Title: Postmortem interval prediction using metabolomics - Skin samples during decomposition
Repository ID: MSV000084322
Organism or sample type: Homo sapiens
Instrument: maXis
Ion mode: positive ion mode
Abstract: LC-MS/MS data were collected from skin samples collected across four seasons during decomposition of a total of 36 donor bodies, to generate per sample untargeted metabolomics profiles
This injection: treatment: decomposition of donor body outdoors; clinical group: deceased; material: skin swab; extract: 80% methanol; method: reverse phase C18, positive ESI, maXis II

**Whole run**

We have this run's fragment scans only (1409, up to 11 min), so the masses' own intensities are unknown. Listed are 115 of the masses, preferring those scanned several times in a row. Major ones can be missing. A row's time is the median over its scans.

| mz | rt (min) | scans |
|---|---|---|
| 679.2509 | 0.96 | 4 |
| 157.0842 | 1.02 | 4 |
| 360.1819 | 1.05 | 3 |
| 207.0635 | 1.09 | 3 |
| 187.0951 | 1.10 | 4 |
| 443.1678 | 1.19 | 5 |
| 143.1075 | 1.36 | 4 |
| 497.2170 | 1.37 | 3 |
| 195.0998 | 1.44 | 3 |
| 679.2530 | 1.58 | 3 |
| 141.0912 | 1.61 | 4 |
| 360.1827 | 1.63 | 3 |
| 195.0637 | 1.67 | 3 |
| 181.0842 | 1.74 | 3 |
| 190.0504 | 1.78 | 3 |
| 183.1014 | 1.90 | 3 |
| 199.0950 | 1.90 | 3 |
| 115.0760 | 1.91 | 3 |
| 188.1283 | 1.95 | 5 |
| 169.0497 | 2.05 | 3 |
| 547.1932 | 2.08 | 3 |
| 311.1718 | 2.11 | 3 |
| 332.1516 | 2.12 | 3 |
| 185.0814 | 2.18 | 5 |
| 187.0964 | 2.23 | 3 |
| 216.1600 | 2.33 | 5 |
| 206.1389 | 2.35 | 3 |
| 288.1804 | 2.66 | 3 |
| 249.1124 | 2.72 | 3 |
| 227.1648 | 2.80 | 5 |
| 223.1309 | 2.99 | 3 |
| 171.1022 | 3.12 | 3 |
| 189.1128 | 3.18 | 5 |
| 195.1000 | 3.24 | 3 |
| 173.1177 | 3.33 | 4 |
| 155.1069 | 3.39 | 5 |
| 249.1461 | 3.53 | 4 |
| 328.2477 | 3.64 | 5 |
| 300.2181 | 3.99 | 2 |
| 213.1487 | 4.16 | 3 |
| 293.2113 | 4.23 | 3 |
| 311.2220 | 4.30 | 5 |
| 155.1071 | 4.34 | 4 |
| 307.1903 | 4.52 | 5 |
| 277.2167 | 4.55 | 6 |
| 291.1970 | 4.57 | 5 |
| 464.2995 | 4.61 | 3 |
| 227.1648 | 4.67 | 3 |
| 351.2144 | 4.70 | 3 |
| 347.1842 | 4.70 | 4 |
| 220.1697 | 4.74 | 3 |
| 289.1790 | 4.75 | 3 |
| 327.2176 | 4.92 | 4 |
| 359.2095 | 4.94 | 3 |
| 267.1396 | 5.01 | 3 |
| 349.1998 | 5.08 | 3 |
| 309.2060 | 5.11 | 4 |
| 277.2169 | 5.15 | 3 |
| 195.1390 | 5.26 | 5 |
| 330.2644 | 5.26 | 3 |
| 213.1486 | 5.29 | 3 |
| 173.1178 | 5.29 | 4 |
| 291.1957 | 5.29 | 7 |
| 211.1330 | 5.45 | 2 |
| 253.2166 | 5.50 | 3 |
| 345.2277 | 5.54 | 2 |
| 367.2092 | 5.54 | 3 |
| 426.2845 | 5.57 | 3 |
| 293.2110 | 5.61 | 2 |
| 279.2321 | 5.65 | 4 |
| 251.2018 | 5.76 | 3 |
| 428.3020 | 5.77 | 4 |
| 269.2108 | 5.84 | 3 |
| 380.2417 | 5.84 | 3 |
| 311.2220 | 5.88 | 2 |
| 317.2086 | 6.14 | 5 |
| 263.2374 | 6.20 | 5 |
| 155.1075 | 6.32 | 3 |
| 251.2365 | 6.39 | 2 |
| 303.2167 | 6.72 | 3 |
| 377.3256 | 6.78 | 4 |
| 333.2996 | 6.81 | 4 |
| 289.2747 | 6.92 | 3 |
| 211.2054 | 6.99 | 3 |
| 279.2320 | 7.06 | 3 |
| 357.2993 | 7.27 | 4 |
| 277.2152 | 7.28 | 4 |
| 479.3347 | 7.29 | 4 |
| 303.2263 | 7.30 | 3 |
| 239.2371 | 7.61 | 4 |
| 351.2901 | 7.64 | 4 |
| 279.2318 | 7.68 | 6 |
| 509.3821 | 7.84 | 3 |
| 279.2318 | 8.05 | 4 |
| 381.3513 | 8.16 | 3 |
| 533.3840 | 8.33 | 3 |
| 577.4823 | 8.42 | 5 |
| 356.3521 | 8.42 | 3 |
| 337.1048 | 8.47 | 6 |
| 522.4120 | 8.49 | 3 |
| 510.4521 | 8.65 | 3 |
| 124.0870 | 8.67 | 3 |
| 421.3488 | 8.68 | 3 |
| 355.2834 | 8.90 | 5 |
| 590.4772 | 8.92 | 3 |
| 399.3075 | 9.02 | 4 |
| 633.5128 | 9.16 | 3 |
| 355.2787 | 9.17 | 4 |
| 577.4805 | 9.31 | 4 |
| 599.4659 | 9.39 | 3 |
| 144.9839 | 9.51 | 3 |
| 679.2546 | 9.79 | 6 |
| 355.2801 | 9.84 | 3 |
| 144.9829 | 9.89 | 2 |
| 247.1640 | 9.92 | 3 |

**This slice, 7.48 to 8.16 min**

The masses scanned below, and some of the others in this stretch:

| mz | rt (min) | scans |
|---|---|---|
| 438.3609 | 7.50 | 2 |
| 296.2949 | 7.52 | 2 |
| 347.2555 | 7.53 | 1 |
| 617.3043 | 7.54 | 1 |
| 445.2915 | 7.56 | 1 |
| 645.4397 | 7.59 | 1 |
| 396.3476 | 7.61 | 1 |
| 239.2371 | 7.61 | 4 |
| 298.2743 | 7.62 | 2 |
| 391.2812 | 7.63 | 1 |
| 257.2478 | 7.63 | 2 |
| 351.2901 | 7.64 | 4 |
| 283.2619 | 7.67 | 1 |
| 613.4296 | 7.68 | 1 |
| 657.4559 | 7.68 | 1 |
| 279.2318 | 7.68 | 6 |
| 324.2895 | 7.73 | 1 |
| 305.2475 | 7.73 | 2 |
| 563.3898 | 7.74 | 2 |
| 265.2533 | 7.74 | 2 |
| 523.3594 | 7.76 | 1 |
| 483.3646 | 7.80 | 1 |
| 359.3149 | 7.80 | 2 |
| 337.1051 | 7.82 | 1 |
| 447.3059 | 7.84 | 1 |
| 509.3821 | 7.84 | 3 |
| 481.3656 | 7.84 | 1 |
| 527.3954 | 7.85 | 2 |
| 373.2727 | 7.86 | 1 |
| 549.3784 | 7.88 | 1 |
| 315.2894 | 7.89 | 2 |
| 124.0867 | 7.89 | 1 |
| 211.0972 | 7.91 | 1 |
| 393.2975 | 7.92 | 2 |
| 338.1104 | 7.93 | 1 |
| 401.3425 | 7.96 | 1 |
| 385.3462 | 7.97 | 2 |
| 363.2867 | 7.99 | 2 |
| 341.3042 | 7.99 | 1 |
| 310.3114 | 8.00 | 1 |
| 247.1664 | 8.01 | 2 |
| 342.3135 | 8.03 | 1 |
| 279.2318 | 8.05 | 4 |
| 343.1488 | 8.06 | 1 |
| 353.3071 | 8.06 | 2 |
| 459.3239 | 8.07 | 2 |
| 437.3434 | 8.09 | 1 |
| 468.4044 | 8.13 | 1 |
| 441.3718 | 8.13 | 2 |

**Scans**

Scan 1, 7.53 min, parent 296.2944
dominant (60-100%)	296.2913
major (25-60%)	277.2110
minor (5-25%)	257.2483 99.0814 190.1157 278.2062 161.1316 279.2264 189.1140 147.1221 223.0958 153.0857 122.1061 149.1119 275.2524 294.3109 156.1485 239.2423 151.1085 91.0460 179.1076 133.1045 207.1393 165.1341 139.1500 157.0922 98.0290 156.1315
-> Fragments with one fitting formula: 139.1500 C10H19+.

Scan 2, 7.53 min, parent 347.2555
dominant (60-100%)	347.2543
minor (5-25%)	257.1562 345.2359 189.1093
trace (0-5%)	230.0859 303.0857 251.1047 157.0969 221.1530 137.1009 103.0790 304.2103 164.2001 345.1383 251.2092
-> Tentative composition C20H36NaO3+. Another ion of the same compound would help confirm this.

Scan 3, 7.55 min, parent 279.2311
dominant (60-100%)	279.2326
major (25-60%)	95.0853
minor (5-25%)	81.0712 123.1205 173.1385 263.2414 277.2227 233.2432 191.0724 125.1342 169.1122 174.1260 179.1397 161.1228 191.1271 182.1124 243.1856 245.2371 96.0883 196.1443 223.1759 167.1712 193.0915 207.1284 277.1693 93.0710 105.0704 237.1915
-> Tentative composition C18H31O2+.

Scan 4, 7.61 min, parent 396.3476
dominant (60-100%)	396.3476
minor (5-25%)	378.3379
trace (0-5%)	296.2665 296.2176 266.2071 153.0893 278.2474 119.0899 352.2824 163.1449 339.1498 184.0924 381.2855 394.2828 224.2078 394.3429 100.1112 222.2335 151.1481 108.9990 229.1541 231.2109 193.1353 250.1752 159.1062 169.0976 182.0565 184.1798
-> Ion formula C24H46NO3+; adduct and structure open. A better scan would help confirm this.

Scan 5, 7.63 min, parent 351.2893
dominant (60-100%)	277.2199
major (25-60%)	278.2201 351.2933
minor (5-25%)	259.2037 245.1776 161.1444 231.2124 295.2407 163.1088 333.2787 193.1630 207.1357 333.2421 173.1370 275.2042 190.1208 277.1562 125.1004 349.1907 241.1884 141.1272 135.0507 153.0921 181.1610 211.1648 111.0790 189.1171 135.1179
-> Tentative composition C22H39O3+. Some main peaks are unassigned, so the spectrum may be mixed.

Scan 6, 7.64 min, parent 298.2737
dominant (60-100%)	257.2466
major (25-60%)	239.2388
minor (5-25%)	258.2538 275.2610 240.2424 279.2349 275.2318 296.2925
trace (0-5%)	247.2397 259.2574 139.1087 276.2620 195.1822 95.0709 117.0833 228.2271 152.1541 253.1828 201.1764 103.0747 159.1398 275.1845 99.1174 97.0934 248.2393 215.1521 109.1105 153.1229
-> Ion formula C18H36NO2+; adduct and structure open. A better scan would help confirm this.
Fragment ions: 257.2466 C16H33O2+ (C2H3N lost); 239.2388 C16H31O+ (C2H5NO lost)

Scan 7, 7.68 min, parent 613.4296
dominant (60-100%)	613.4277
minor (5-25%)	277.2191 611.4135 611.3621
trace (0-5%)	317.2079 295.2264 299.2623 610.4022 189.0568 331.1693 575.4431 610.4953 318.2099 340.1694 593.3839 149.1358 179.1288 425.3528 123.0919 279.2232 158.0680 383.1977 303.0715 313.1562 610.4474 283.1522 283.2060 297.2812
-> Tentative composition C32H62NaO9+. Another ion of the same compound would help confirm this.

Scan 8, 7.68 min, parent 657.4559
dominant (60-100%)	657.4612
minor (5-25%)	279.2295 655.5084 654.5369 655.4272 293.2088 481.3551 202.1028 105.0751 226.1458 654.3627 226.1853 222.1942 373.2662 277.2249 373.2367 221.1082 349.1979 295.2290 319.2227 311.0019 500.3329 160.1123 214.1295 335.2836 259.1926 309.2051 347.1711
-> Ion formula C34H66NaO10+; adduct and structure open. Another ion of the same compound would help confirm this.

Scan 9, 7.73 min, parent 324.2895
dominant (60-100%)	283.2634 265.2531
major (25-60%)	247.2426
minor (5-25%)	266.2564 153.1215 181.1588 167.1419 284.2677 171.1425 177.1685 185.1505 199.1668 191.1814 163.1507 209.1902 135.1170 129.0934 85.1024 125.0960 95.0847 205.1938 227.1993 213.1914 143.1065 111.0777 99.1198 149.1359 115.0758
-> Tentative composition C20H38NO2+.
Fragment ions: 283.2634 C18H35O2+ (C2H3N lost); 265.2531 C18H33O+ (C2H5NO lost); 247.2426 C18H31+ (C2H7NO2 lost); 227.1993 C14H27O2+ (C6H11N lost); 209.1902 C14H25O+; 205.1938 C15H25+; 191.1814 C14H23+; 181.1588 C12H21O+; 167.1419 C11H19O+; 143.1065 C8H15O2+; 135.1170 C10H15+; 125.0960 C8H13O+; 115.0758 C6H11O2+; 95.0847 C7H11+; 85.1024 C6H13+

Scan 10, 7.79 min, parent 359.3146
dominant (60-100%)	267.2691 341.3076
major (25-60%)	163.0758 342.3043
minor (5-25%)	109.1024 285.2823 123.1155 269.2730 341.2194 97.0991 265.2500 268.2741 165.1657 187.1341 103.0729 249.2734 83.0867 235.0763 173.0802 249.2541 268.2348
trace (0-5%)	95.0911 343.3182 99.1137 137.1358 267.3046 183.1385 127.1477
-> Tentatively the lipid MG 18:0 (C21H42O4, [M+H]+).
Fragment ions: 341.3076 C21H41O3+ (H2O lost); 267.3046 C19H39+ (C2H4O4 lost); 267.2691 C18H35O+ (C3H8O3 lost); 265.2500 C18H33O+; 187.1341 C10H19O3+; 183.1385 C11H19O2+; 165.1657 C12H21+; 127.1477 C9H19+; 123.1155 C9H15+; 109.1024 C8H13+; 83.0867 C6H11+

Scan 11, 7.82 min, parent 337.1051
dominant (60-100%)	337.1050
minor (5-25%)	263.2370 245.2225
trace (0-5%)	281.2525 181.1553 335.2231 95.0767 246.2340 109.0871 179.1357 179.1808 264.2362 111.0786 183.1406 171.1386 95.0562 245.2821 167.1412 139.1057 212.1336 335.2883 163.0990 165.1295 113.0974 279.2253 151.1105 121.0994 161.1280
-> Ion formula C18H18NaO5+; adduct and structure open. Another ion of the same compound would help confirm this.

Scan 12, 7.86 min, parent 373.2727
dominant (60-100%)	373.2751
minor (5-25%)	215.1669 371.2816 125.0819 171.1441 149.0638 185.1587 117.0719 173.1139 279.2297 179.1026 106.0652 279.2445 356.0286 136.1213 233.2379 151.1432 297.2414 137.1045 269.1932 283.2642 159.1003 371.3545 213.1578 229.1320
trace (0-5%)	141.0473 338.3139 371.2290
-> Tentative composition C22H38NaO3+. Another ion of the same compound would help confirm this.

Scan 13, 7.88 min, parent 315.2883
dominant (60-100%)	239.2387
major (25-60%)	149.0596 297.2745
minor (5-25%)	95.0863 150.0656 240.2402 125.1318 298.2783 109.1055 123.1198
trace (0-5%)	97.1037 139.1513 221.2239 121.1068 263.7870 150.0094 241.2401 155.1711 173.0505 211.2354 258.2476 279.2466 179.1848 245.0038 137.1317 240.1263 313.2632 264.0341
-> Tentative composition C19H39O3+. A better scan would help confirm this.

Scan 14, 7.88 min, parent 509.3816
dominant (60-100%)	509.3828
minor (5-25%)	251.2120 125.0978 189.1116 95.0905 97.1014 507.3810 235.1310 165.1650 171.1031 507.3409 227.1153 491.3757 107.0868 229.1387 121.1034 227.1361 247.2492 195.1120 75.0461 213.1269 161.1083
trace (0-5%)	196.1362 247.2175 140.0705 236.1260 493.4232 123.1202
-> Tentative composition C30H53O6+.

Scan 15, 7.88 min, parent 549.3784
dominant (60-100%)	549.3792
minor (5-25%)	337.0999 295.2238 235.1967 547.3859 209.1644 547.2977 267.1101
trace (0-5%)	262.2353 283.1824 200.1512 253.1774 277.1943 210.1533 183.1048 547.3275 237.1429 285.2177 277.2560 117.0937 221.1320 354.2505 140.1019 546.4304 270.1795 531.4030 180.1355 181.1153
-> Ion formula C30H54NaO7+; adduct and structure open. Another ion of the same compound would help confirm this.

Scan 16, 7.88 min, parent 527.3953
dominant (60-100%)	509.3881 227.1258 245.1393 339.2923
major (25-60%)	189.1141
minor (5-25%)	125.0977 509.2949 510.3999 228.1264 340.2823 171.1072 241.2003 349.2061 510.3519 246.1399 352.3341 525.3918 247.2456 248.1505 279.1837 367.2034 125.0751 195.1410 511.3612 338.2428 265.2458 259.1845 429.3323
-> Tentative composition C30H55O7+.
Fragment ions: 511.3612 C29H51O7+ (CH4 lost); 509.3881 C30H53O6+ (H2O lost); 429.3323 C28H45O3+; 339.2923 C21H39O3+; 245.1393 C12H21O5+; 227.1258 C12H19O4+; 189.1141 C9H17O4+; 125.0977 C8H13O+

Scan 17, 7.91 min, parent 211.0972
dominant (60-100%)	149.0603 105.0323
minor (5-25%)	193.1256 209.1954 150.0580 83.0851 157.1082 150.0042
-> [M+H]+ of C11H14O4, probably 2-(2-Hydroxyethoxy)ethyl benzoate, O=C(OCCOCCO)c1ccccc1. Class: Benzene and substituted derivatives.
Fragment ions: 149.0603 C9H9O2+ (C2H6O2 lost); 105.0323 C7H5O+ benzoyl; 83.0851 C6H11+
Chance of each structure for C11H14O4 [M+H]+: 2-(2-Hydroxyethoxy)ethyl benzoate, O=C(OCCOCCO)c1ccccc1 (0.74); other (0.26)

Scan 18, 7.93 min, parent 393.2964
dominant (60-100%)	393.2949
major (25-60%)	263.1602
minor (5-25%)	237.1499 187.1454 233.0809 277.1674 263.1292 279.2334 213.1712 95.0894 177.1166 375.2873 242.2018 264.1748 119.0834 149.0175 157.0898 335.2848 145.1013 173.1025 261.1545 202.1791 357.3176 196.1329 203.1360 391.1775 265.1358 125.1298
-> Neutral losses: H2O to 375.2873. Candidate ion formulas, none certain: C19H41N2O6+, score 0.09.

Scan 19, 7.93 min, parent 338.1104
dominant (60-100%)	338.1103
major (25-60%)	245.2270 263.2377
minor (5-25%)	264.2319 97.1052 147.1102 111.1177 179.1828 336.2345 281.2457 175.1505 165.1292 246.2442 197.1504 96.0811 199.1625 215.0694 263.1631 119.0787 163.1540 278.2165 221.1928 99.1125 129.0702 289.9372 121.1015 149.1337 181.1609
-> Fragments with one fitting formula: 165.1292 C11H17O+, 163.1540 C6H19N4O+, 149.1337 C11H17+, 111.1177 C8H15+.

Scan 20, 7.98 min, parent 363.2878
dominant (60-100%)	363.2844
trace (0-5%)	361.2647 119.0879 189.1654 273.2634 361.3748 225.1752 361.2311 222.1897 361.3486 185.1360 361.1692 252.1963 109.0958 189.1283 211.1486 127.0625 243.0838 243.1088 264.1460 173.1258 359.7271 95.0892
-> Tentative composition C21H40NaO3+. Another ion of the same compound would help confirm this.

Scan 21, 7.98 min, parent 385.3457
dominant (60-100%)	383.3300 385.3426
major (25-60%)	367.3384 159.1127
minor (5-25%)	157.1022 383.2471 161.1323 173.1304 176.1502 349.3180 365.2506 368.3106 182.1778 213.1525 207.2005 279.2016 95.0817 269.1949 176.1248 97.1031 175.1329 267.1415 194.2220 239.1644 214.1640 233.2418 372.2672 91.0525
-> Tentative composition C27H45O+. Some main peaks are unassigned, so the spectrum may be mixed.

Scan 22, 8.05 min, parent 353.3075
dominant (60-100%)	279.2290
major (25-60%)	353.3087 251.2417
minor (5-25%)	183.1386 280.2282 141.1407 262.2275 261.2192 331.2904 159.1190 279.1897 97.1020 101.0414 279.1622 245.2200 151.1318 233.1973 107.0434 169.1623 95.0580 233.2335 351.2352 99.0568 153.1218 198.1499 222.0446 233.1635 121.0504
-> Tentative composition C22H41O3+. A better scan would help confirm this.
Fragment ions: 353.3087 precursor; 279.2290 C18H31O2+ (C4H10O lost); 183.1386 C11H19O2+; 97.1020 C7H13+
Chance of each structure for C22H40O3 [M+H]+: tert-butyl 9-oxooctadec-10-enoate, CCCCCCCC=CC(=O)CCCCCCCC(=O)OC(C)(C)C (0.10); other (0.90)

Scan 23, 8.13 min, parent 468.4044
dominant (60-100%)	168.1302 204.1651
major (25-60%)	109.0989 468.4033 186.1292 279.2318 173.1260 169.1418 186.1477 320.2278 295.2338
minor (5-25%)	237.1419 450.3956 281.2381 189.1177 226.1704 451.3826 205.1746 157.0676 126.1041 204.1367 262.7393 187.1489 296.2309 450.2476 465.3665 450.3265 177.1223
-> Tentative composition C28H54NO4+. A better scan would help confirm this. Some main peaks are unassigned, so the spectrum may be mixed.

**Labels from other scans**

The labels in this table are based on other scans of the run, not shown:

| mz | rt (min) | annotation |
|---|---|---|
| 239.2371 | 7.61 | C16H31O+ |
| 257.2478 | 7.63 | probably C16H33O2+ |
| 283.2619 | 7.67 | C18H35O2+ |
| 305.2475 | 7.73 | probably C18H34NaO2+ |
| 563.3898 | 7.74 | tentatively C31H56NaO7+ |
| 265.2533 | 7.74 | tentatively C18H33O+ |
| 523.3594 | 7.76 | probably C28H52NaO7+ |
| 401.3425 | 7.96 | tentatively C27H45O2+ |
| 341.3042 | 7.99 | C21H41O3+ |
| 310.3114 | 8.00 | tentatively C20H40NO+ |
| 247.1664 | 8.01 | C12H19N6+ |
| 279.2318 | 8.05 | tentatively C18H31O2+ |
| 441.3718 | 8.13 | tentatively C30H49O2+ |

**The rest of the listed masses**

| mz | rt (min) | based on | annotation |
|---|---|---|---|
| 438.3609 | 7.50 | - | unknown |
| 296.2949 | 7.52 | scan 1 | unknown |
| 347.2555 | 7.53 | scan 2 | tentatively C20H36NaO3+ |
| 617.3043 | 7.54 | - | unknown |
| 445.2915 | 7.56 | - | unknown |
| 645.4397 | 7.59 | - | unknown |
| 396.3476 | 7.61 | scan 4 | probably C24H46NO3+ |
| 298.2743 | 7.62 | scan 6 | probably C18H36NO2+ |
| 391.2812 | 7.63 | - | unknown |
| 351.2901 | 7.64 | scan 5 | tentatively C22H39O3+ (the spectrum may be mixed) |
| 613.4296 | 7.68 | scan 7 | tentatively C32H62NaO9+ |
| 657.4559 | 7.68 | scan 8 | probably C34H66NaO10+ |
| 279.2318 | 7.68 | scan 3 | tentatively C18H31O2+ |
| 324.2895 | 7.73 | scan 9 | tentatively C20H38NO2+ |
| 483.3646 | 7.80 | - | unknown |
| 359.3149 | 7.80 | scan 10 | tentatively MG 18:0, C21H42O4 [M+H]+ |
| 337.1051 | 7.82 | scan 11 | probably C18H18NaO5+ |
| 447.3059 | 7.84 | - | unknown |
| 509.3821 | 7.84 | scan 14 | tentatively C30H53O6+ |
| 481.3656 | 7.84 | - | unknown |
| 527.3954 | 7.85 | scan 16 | tentatively C30H55O7+ |
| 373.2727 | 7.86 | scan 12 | tentatively C22H38NaO3+ |
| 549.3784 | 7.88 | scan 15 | probably C30H54NaO7+ |
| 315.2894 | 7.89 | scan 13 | tentatively C19H39O3+ |
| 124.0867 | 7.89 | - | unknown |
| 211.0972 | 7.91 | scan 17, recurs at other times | likely 2-(2-Hydroxyethoxy)ethyl benzoate, C11H14O4 [M+H]+, usually a lab contaminant (perhaps background, or a peak's tail) |
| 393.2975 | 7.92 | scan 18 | unknown |
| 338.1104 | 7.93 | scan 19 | unknown |
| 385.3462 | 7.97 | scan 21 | tentatively C27H45O+ (the spectrum may be mixed) |
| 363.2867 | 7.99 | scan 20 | tentatively C21H40NaO3+ |
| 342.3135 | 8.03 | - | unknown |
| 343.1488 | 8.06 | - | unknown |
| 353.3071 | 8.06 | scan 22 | tentatively C22H41O3+ |
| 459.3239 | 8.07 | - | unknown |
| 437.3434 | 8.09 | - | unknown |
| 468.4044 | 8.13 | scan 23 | tentatively C28H54NO4+ (the spectrum may be mixed) |